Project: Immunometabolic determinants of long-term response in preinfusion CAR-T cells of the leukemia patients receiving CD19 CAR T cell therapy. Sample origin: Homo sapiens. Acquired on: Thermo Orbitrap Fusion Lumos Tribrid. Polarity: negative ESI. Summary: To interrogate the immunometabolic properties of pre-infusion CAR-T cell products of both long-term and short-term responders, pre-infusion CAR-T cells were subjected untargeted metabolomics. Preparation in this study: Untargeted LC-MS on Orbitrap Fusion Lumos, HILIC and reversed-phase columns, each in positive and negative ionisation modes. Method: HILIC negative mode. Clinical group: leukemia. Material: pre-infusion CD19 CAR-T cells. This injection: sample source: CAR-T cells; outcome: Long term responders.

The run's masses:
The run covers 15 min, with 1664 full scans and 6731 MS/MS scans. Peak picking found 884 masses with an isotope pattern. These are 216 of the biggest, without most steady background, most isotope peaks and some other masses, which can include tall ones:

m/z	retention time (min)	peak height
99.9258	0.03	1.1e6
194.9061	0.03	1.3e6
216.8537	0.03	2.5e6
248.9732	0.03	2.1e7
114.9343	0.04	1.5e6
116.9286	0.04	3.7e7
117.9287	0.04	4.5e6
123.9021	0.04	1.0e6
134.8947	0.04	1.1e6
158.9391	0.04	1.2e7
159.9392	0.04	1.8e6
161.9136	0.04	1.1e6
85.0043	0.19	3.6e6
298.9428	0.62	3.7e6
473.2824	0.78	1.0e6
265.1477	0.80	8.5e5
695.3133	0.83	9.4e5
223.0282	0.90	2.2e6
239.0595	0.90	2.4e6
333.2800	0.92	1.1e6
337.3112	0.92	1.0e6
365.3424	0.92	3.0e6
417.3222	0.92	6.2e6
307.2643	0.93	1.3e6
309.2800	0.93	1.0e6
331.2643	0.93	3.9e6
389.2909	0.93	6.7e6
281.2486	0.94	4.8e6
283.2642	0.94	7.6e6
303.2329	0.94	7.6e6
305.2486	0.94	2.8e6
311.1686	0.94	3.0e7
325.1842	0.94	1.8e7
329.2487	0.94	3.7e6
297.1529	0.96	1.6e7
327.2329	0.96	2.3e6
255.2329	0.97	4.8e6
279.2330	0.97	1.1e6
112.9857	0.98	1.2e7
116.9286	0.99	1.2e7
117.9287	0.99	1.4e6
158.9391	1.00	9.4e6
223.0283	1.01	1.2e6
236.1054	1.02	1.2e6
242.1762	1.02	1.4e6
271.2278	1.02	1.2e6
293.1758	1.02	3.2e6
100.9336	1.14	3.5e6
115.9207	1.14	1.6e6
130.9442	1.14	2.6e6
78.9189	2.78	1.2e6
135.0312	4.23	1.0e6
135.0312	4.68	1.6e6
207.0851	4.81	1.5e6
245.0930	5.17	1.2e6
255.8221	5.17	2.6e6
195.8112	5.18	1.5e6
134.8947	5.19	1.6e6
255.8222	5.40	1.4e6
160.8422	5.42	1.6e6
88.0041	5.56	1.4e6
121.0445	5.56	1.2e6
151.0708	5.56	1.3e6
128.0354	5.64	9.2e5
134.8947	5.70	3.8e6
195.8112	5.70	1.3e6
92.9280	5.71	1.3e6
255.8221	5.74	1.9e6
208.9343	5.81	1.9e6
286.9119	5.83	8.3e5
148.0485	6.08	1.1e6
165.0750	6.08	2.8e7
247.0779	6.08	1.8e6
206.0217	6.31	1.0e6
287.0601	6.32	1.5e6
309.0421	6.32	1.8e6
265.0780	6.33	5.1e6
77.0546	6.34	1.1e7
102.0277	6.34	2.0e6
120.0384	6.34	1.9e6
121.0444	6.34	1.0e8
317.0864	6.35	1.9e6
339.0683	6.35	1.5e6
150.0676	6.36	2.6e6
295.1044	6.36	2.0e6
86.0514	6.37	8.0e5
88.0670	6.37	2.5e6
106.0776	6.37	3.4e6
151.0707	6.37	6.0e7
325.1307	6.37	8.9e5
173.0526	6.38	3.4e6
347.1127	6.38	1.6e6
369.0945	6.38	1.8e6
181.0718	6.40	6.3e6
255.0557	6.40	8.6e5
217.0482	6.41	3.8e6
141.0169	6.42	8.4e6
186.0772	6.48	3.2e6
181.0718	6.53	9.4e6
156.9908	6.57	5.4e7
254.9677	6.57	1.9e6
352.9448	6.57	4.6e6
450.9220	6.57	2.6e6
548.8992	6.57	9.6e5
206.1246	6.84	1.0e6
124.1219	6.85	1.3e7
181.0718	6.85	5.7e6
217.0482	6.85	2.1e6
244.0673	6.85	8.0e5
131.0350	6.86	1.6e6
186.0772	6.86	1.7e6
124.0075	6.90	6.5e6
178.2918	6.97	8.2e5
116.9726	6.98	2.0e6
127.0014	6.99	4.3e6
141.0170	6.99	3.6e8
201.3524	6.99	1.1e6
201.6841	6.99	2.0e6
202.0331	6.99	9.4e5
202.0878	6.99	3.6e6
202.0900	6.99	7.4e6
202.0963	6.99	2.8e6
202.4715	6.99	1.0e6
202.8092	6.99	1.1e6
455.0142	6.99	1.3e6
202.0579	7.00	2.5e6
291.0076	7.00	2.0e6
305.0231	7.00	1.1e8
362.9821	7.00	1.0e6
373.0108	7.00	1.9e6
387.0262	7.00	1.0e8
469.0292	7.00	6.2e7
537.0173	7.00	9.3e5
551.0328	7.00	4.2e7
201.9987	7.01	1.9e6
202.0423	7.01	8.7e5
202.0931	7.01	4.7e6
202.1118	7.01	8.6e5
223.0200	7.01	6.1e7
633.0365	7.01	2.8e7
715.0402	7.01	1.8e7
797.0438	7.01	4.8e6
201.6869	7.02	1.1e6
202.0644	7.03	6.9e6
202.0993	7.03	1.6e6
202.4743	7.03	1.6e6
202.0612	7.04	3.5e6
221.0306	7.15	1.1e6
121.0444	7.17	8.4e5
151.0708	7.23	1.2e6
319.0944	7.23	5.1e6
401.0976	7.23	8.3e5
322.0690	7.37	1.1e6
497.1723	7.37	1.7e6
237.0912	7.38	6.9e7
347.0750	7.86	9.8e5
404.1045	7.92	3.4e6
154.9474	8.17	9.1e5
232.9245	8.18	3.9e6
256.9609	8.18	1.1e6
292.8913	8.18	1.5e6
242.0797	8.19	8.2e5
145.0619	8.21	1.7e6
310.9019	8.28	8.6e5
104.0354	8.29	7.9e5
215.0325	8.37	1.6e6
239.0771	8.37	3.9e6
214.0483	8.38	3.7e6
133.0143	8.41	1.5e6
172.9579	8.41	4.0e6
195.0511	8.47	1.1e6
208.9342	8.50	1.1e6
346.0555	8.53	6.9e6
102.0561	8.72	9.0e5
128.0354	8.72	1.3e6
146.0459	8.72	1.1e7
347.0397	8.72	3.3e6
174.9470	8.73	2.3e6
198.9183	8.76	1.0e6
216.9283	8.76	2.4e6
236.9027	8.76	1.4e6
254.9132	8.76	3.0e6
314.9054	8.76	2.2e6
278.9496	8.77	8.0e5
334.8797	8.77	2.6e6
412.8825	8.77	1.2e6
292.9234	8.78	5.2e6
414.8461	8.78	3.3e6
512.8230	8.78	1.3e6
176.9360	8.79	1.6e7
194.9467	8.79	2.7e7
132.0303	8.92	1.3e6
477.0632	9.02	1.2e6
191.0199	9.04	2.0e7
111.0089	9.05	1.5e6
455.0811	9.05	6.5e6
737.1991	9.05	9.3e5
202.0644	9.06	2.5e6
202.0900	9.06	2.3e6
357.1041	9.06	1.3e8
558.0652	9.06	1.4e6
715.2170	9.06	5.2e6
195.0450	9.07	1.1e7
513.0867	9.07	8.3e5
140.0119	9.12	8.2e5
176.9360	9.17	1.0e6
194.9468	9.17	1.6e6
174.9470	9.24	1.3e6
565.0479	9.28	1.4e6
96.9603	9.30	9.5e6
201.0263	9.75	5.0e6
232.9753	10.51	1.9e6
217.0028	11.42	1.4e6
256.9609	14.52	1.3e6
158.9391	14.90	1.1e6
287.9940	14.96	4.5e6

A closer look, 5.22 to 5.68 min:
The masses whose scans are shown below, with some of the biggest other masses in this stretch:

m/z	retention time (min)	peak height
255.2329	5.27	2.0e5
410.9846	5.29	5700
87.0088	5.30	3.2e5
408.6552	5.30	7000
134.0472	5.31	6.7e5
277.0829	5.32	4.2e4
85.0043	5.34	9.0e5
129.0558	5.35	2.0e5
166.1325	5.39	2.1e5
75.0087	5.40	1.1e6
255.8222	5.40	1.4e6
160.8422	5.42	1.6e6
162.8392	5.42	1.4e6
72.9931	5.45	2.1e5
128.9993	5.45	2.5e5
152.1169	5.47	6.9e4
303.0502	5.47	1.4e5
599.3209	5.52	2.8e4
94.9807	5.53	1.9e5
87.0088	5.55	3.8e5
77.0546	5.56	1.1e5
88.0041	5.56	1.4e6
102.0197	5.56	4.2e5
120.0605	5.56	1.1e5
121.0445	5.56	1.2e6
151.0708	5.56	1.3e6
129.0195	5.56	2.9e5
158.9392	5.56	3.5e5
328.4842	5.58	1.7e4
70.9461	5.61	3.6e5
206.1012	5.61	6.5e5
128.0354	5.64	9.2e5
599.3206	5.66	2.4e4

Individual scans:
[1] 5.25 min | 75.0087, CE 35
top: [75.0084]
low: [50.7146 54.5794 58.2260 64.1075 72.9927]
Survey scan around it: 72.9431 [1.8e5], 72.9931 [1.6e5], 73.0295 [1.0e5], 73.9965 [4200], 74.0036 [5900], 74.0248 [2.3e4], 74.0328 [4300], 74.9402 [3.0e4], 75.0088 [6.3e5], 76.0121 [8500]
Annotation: Ion formula C2H3O3-; adduct and structure open. This scan alone may not settle the call.

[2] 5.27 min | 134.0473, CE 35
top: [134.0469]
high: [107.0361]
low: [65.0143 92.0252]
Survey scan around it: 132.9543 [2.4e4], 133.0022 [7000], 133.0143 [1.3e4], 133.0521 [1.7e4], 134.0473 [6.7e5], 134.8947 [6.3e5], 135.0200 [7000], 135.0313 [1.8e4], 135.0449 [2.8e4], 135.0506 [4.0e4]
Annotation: Best structure, with high confidence: Adenine, Nc1nc[nH]c2ncnc1-2 (C5H5N5, [M-H]-). (p = 0.95).
Peak assignments:
- 65.0143 C3HN2- (C2H3N3 lost)
- 92.0252 C4H2N3- (CH2N2 lost)
- 107.0361 C4H3N4- (HCN lost)
- 134.0469 C5H4N5- precursor
Ranked candidates for C5H5N5 [M-H]-:
- 0.95 Adenine, Nc1nc[nH]c2ncnc1-2
- 0.05 not listed

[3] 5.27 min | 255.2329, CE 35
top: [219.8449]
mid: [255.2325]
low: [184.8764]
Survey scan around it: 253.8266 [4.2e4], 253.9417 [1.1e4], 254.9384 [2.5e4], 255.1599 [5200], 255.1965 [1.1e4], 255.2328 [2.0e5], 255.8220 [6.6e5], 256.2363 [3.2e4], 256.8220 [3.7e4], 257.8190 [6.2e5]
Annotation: Tentative composition C16H31O2-. This scan alone may not settle the call. Much of the strong signal is not assigned to this ion. The spectrum may be mixed.

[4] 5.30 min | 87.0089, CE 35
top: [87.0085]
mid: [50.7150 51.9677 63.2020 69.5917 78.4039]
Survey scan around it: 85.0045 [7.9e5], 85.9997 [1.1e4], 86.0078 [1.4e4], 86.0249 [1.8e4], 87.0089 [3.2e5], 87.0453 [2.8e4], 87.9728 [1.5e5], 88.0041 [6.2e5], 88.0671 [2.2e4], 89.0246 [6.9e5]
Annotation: Ion formula C3H3O3-; adduct and structure open. This scan alone may not settle the call.

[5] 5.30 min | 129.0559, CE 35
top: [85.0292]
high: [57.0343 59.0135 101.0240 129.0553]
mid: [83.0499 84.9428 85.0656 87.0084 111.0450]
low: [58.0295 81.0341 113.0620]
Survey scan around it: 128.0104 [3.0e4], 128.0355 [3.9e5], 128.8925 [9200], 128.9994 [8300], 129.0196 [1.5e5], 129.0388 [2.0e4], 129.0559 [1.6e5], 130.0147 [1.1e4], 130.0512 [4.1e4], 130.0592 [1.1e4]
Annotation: Ion formula C6H9O3-; adduct and structure open. (p = 1.00).
Peak assignments:
- 57.0343 C3H5O- (C3H4O2 lost)
- 59.0135 C2H3O2- (C4H6O lost)
- 81.0341 C5H5O- (CH4O2 lost)
- 83.0499 C5H7O- (CH2O2 lost)
- 85.0292 C4H5O2- (C2H4O lost)
- 85.0656 C5H9O- (CO2 lost)
- 87.0084 C3H3O3- (C3H6 lost)
- 101.0240 C4H5O3- (C2H4 lost)
- 111.0450 C6H7O2- (H2O lost)
- 129.0553 C6H9O3- precursor

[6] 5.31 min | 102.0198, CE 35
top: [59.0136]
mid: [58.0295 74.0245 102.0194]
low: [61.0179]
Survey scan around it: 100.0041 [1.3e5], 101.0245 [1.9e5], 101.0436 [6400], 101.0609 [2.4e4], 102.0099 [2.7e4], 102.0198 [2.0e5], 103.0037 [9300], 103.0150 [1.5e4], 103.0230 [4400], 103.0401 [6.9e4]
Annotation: C3H4NO3-; most likely C3H5NO3 as [M-H]-. No structure assigned. (p = 0.97).
Peak assignments:
- 58.0295 C2H4NO- (CO2 lost)
- 59.0136 C2H3O2- (HNCO lost)
- 74.0245 C2H4NO2- (CO lost)
- 102.0194 C3H4NO3- precursor
Ranked candidates for C3H5NO3 [M-H]-:
- 0.15 N-formyl-N-hydroxyacetamide, CC(=O)N(O)C=O
- 0.09 N-formylglycine, O=CNCC(=O)O
- 0.03 3-hydroxy-2-oxopropanamide, NC(=O)C(=O)CO (in silico)
- 0.73 not listed

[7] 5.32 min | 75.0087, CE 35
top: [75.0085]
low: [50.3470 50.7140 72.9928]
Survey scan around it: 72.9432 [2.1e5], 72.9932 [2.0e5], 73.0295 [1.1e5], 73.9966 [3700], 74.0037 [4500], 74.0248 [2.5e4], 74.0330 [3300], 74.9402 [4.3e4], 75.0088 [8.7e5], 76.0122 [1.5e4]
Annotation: Ion formula C2H3O3-; adduct and structure open. This scan alone may not settle the call.

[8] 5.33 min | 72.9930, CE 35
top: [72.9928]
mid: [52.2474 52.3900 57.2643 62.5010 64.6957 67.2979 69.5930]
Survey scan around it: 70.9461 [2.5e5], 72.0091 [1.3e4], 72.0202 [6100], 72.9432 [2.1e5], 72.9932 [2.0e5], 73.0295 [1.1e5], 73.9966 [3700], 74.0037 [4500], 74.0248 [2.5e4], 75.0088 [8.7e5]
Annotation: Ion formula C2HO3-; adduct and structure open. This scan alone may not settle the call. The spectrum may be mixed.

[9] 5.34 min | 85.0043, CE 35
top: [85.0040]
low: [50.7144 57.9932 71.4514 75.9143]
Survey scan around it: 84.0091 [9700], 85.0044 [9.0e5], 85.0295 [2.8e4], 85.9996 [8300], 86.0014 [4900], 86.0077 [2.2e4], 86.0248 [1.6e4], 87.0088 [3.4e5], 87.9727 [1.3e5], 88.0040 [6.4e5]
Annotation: C2HN2O2-; most likely C2H2N2O2 as [M-H]-. No structure assigned.

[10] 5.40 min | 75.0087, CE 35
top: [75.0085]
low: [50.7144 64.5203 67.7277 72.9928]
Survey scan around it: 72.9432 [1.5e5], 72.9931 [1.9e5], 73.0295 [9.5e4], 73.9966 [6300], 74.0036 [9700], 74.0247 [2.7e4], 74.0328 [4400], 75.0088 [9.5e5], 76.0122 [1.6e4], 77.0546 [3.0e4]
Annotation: Ion formula C2H3O3-; adduct and structure open. This scan alone may not settle the call.

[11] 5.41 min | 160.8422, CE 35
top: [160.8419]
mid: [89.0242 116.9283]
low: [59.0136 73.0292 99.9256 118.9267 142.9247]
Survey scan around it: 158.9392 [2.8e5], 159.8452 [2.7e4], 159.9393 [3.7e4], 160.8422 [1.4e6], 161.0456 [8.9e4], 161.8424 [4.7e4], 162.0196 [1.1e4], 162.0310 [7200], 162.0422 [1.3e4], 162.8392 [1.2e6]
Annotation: Not annotated.

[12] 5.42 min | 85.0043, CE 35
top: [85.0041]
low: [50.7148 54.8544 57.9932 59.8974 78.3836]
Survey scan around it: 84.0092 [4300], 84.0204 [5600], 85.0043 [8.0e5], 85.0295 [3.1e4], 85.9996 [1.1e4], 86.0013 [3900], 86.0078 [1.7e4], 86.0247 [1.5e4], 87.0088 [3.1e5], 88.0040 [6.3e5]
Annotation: C2HN2O2-; most likely C2H2N2O2 as [M-H]-. No structure assigned. This scan alone may not settle the call. (p = 0.93).
Peak assignments:
- 57.9932 CNO2- (HCN lost)
- 85.0041 C2HN2O2- precursor
Ranked candidates for C2H2N2O2 [M-H]-:
- 0.04 1-cyano-N-hydroxyformamide, N#CC(=O)NO
- 0.03 1,2,4-oxadiazol-3-one, O=c1nco[nH]1
- 0.03 1,2,5-oxadiazol-3-one, Oc1cnon1 (in silico)
- 0.90 not listed

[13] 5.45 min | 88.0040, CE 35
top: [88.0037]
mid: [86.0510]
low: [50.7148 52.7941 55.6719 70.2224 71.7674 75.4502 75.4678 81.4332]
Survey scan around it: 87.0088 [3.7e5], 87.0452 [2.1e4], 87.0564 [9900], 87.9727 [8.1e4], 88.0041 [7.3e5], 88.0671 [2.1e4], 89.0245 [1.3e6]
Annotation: Ion formula C2H2NO3-; adduct and structure open. This scan alone may not settle the call.

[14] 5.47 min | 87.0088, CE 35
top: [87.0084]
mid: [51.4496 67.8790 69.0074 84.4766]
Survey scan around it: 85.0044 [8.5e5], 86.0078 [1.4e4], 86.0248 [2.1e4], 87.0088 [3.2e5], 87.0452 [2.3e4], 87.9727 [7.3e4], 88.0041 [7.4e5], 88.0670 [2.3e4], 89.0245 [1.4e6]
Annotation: Ion formula C3H3O3-; adduct and structure open. This scan alone may not settle the call.

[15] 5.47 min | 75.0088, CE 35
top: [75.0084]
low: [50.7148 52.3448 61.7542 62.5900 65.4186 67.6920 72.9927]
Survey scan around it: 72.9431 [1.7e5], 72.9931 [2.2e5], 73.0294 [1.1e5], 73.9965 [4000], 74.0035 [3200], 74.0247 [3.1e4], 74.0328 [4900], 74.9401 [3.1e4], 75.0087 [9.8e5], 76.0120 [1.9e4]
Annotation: Ion formula C2H3O3-; adduct and structure open. This scan alone may not settle the call.

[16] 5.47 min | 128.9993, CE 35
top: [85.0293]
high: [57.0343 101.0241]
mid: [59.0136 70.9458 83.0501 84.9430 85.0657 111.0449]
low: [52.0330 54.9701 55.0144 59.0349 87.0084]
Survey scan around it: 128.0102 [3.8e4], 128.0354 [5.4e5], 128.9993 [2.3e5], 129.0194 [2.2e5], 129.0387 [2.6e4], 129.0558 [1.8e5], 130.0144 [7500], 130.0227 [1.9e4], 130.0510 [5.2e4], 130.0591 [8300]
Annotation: Low-mass fragments fit 57.0343 C3H5O-. The spectrum may be mixed.

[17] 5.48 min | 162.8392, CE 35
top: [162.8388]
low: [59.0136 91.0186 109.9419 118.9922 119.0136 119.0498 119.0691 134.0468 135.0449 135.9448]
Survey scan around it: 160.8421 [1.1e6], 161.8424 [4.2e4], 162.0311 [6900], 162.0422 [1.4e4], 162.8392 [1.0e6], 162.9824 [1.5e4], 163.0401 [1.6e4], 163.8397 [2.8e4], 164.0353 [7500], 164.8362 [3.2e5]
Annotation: Not annotated.

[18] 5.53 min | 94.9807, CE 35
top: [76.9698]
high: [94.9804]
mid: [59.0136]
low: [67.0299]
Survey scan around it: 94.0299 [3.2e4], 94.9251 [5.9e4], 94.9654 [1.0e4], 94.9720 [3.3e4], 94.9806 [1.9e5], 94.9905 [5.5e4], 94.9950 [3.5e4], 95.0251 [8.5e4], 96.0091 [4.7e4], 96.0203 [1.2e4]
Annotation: Likely inorganic or metal-containing ion. (p = 0.80) The spectrum may be mixed.

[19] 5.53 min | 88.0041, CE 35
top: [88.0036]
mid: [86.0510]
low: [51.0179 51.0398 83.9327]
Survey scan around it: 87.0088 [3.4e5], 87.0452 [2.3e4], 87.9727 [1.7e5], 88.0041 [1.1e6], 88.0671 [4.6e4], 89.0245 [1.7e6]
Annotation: Ion formula C2H2NO3-; adduct and structure open.

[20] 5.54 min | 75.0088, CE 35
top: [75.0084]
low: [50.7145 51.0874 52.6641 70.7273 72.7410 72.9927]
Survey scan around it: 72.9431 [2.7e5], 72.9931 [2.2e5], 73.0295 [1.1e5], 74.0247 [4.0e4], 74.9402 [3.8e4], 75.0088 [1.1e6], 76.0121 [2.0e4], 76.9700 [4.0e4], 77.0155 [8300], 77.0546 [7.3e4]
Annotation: Ion formula C2H3O3-; adduct and structure open. This scan alone may not settle the call.

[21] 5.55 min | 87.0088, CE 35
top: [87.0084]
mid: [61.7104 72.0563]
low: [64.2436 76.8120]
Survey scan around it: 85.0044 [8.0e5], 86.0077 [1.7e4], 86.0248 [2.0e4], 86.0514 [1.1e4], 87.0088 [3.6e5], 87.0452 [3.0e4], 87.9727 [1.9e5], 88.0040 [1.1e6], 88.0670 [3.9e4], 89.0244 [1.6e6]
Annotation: Ion formula C3H3O3-; adduct and structure open. This scan alone may not settle the call.

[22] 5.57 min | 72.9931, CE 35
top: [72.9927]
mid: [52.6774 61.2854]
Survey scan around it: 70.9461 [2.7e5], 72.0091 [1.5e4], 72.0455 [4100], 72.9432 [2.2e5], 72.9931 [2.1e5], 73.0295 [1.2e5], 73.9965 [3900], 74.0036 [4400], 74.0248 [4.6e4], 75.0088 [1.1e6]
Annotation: Ion formula C2HO3-; adduct and structure open. This scan alone may not settle the call. The spectrum may be mixed.

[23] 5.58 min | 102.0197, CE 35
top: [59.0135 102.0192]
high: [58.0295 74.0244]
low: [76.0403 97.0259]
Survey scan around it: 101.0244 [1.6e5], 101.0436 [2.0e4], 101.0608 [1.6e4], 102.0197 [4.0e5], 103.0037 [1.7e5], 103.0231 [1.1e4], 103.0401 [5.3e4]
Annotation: C3H4NO3-; most likely C3H5NO3 as [M-H]-. No structure assigned. (p = 0.97).
Peak assignments:
- 58.0295 C2H4NO- (CO2 lost)
- 59.0135 C2H3O2- (HNCO lost)
- 74.0244 C2H4NO2- (CO lost)
- 102.0192 C3H4NO3- precursor
Ranked candidates for C3H5NO3 [M-H]-:
- 0.15 N-formyl-N-hydroxyacetamide, CC(=O)N(O)C=O
- 0.09 N-formylglycine, O=CNCC(=O)O
- 0.03 3-hydroxy-2-oxopropanamide, NC(=O)C(=O)CO (in silico)
- 0.73 not listed

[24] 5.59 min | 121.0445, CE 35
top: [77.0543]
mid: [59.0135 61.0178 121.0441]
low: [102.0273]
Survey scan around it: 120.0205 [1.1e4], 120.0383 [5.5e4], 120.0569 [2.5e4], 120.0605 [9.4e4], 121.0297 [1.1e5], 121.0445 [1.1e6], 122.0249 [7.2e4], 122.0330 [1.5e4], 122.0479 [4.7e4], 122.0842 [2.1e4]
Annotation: Mass differences fit CO2 to 77.0543.

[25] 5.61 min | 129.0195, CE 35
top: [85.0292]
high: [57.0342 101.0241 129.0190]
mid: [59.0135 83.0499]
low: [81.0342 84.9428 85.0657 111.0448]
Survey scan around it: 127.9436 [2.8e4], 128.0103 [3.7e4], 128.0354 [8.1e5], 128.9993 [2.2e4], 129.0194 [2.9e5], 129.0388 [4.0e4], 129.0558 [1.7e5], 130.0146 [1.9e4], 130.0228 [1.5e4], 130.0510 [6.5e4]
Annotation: [M-H]- of C5H6O4; best candidate, uncertain: Acetylpyruvic acid, CC(=O)CC(=O)C(=O)O. (p = 0.52).
Peak assignments:
- 57.0342 C3H5O- (C2O3 lost)
- 59.0135 C2H3O2- (C3H2O2 lost)
- 85.0292 C4H5O2- (CO2 lost)
- 101.0241 C4H5O3- (CO lost)
- 129.0190 C5H5O4- precursor
Ranked candidates for C5H6O4 [M-H]-:
- 0.52 Acetylpyruvic acid, CC(=O)CC(=O)C(=O)O
- 0.06 2,5-dioxopentanoic acid, O=CCCC(=O)C(=O)O
- 0.04 2-methyl-3,4-dioxobutanoic acid, CC(C(=O)O)C(=O)C=O
- 0.38 not listed

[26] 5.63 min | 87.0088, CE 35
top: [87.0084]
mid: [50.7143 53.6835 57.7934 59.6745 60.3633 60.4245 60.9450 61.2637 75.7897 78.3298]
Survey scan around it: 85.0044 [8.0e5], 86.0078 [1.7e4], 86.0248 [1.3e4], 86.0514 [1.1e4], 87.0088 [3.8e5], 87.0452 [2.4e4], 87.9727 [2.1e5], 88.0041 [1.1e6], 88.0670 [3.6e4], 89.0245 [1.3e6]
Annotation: Ion formula C3H3O3-; adduct and structure open. This scan alone may not settle the call. Much of the strong signal is not assigned to this ion.

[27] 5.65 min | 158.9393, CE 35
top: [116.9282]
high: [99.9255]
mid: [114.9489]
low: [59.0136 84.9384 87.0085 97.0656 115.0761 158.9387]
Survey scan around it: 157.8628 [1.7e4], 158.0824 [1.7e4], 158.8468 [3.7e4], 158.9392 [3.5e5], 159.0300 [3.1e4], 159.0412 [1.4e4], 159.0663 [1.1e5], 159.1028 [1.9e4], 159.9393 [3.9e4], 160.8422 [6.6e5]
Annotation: Likely inorganic or metal-containing ion. (p = 0.80)

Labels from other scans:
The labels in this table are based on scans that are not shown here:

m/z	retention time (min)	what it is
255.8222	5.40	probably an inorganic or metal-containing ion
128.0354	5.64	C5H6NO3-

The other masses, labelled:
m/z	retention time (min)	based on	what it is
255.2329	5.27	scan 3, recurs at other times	tentatively C16H31O2- (the spectrum may be mixed) (perhaps background, or a peak's tail)
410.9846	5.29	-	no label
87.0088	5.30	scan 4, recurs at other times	probably C3H3O3- (perhaps background, or a peak's tail)
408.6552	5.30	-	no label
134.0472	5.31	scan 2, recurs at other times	Adenine, C5H5N5 [M-H]- (perhaps background, or a peak's tail)
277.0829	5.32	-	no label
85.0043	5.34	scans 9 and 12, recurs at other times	probably C2H2N2O2 [M-H]- (perhaps background, or a peak's tail)
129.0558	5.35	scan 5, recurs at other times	C6H9O3- (perhaps background, or a peak's tail)
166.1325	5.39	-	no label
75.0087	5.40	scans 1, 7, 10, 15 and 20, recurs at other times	probably C2H3O3- (perhaps background, or a peak's tail)
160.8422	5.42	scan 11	no label
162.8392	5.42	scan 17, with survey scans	probably an isotope peak of 160.8422
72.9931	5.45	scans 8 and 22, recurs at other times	probably C2HO3- (the spectrum may be mixed) (perhaps background, or a peak's tail)
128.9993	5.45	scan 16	no label
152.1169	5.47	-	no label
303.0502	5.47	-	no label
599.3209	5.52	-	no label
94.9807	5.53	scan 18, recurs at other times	probably an inorganic or metal-containing ion (perhaps background, or a peak's tail)
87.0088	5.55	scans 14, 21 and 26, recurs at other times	probably C3H3O3- (perhaps background, or a peak's tail)
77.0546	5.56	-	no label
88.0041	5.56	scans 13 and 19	probably C2H2NO3-
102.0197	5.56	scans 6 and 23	probably C3H5NO3 [M-H]-
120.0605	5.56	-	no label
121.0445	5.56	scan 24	no label
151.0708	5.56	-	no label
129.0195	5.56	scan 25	tentatively Acetylpyruvic acid, C5H6O4 [M-H]-
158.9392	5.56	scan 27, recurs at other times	probably an inorganic or metal-containing ion (perhaps background, or a peak's tail)
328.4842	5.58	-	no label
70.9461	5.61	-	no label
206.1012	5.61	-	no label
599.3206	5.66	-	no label